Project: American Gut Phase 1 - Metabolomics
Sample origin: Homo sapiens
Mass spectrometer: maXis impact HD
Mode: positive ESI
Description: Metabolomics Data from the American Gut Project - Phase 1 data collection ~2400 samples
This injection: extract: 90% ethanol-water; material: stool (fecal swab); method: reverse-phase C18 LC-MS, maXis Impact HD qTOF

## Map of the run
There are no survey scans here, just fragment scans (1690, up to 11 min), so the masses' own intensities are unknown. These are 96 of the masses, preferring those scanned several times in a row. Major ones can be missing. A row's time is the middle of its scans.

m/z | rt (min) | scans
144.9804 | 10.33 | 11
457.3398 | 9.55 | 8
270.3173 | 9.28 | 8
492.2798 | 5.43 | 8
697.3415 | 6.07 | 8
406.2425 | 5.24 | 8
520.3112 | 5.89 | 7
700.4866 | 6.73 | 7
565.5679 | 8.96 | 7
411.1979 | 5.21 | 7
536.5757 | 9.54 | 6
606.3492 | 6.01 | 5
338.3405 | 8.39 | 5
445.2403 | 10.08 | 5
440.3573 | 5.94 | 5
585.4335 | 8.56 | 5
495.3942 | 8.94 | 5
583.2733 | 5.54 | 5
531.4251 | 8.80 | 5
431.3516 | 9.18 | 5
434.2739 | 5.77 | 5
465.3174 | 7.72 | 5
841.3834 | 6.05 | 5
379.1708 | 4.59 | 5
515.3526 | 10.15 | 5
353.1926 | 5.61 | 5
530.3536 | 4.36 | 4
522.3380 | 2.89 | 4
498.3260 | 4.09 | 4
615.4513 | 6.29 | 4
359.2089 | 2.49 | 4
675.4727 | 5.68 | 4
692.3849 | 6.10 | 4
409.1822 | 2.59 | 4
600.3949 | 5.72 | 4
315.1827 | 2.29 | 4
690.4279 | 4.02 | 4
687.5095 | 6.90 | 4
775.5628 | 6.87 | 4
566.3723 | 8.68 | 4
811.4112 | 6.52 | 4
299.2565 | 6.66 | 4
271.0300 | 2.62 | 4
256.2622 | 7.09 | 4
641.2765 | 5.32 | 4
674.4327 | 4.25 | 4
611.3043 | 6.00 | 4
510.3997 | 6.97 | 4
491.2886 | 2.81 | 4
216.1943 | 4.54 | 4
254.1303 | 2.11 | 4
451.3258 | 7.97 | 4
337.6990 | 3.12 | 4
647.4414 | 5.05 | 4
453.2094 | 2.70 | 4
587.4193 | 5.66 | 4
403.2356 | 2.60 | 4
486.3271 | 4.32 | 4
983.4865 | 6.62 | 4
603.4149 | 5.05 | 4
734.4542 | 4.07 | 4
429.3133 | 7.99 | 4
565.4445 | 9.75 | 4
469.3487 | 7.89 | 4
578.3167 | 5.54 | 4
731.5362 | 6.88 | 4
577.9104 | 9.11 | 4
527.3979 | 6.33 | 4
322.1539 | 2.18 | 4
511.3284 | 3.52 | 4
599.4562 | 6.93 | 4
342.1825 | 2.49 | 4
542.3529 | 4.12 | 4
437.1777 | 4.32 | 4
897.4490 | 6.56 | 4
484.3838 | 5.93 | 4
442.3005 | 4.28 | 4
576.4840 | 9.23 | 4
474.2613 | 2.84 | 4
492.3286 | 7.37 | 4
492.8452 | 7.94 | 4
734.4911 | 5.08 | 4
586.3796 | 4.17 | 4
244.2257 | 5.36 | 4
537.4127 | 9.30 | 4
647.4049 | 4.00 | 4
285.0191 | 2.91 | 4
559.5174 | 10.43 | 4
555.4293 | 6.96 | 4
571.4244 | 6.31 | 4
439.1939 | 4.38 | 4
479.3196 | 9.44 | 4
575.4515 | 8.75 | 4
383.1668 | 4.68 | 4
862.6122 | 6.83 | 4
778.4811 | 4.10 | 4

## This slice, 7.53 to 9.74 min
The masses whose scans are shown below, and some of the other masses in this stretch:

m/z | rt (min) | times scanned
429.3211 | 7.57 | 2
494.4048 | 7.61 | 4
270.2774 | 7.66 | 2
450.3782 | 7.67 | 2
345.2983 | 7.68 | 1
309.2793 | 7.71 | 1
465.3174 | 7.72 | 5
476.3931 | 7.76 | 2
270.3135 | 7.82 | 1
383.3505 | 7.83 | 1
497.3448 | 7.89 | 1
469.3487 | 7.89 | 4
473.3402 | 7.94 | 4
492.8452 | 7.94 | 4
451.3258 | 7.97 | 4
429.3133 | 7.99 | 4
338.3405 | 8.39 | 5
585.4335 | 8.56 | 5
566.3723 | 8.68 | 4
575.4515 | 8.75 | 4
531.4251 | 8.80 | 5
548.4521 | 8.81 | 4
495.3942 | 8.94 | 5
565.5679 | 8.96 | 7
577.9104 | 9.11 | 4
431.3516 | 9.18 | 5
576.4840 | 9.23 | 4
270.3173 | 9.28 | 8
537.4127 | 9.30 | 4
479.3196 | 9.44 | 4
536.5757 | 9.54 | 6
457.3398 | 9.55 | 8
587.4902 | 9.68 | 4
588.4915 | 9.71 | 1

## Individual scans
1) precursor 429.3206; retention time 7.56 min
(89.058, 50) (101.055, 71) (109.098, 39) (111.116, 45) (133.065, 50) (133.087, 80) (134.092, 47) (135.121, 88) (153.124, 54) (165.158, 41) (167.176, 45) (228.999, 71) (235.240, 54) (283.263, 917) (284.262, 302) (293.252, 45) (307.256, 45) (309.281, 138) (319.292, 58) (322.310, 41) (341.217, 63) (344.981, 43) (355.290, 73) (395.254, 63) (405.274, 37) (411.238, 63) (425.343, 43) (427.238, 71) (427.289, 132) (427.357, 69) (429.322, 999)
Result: Ion formula probably C24H45O6+. (p = 0.57).
Peak formulas, by exact mass:
- 111.116 C8H15+
- 133.065 C9H9O+
- 283.263 C18H35O2+
- 429.322 precursor

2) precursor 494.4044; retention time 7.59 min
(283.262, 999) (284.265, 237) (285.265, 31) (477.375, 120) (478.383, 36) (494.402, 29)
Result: Ion formula C26H56NO7+; adduct and structure open. Some main peaks are unassigned, so the spectrum may be mixed.

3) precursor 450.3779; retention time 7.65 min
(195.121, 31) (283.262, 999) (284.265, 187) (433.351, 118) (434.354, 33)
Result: Ion formula C24H52NO6+; adduct and structure open. Some main peaks are unassigned, so the spectrum may be mixed.

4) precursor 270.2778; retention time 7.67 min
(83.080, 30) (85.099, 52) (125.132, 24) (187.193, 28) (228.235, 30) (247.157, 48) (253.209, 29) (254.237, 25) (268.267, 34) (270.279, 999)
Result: Ion formula probably C17H36NO+. This scan alone may not settle the call.

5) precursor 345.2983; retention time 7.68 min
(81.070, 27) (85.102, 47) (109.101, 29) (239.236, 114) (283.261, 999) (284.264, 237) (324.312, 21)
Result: Likely 2-(2-hydroxyethoxy)ethyl hexadecanoate, CCCCCCCCCCCCCCCC(=O)OCCOCCO or a close isomer (C20H40O4, [M+H]+). (p = 0.80).
Peak formulas, by exact mass:
- 85.102 C6H13+
- 239.236 C16H31O+
- 283.261 C18H35O2+ (C2H6O2 lost)

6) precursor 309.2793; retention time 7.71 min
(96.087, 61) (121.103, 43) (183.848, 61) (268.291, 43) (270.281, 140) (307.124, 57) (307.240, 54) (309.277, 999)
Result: Ion formula probably C20H37O2+.

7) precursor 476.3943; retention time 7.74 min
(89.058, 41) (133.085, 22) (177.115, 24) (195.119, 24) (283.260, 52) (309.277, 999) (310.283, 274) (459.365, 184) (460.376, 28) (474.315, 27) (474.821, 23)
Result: Ion formula C26H54NO6+; adduct and structure open. Some main peaks are unassigned, so the spectrum may be mixed.

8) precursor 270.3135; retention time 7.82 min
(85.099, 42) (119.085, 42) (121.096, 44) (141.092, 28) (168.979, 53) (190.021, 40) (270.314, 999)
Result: Ion formula C18H40N+; adduct and structure open. This scan alone may not settle the call.

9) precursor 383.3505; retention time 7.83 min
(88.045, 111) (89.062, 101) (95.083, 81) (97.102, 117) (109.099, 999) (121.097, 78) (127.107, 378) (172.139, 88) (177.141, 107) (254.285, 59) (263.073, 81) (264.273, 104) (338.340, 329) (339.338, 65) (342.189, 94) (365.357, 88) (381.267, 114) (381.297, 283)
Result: Ion formula C24H47O3+; adduct and structure open. This scan alone may not settle the call. Some main peaks are unassigned, so the spectrum may be mixed.

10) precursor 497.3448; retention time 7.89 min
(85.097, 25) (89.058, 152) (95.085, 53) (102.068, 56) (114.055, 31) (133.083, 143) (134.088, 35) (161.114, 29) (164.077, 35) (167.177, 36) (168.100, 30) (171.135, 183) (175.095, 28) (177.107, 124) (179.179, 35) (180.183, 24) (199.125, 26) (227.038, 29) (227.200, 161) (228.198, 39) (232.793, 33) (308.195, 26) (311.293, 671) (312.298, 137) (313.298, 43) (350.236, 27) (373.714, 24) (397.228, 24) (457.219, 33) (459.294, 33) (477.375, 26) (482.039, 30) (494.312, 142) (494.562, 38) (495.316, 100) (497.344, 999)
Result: Ion formula probably C28H49O7+. This scan alone may not settle the call.

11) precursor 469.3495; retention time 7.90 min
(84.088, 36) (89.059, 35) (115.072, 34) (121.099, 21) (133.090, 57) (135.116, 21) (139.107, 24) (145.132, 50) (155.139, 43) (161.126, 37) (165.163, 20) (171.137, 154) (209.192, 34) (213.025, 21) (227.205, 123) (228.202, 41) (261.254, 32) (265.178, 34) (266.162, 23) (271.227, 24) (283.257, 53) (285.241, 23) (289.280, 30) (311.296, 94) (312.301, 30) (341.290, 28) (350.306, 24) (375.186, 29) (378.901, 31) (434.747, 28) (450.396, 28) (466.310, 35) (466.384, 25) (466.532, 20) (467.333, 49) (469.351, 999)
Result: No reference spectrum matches. No formula scored well. Small ions: 135.116 C10H15+, 89.059 C4H9O2+.

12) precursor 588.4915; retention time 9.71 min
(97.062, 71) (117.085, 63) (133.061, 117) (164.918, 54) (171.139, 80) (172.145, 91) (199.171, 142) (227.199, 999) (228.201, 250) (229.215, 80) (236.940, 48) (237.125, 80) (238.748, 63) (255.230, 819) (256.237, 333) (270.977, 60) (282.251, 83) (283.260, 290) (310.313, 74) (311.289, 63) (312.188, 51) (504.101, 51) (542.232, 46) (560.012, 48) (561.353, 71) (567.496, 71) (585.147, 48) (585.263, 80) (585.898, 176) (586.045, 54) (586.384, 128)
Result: Ion formula probably C34H67O7+. What was isolated is the M+1 isotope of that ion. (p = 0.78)

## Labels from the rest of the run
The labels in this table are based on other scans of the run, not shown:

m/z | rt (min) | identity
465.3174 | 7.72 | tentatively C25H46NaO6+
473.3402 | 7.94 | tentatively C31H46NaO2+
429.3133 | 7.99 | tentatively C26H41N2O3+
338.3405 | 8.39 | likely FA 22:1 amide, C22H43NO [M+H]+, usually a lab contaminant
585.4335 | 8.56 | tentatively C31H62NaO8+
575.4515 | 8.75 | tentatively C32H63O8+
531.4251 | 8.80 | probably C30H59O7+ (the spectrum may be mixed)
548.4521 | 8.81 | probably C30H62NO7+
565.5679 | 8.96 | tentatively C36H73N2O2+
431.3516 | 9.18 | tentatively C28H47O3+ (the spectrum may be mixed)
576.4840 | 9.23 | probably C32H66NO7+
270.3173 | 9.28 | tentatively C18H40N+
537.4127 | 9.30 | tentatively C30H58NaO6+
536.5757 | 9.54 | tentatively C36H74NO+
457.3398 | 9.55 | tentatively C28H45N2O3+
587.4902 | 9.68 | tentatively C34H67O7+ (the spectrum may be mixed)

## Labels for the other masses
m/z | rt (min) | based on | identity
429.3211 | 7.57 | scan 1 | tentatively C24H45O6+
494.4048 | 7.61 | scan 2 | probably C26H56NO7+ (the spectrum may be mixed)
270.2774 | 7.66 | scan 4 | tentatively C17H36NO+
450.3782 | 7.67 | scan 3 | probably C24H52NO6+ (the spectrum may be mixed)
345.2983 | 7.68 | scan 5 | likely 2-(2-hydroxyethoxy)ethyl hexadecanoate or an isomer, C20H40O4 [M+H]+, usually a lab contaminant
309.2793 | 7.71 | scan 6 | tentatively C20H37O2+
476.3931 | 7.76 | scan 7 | probably C26H54NO6+ (the spectrum may be mixed)
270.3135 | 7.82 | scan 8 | probably C18H40N+
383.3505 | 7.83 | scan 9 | probably C24H47O3+ (the spectrum may be mixed)
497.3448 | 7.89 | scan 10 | tentatively C28H49O7+
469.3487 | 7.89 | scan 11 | not assigned
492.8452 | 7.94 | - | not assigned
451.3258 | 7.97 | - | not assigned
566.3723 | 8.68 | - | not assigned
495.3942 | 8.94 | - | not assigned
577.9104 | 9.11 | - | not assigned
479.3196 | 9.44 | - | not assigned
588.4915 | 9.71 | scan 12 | perhaps an isotope peak of C34H67O7+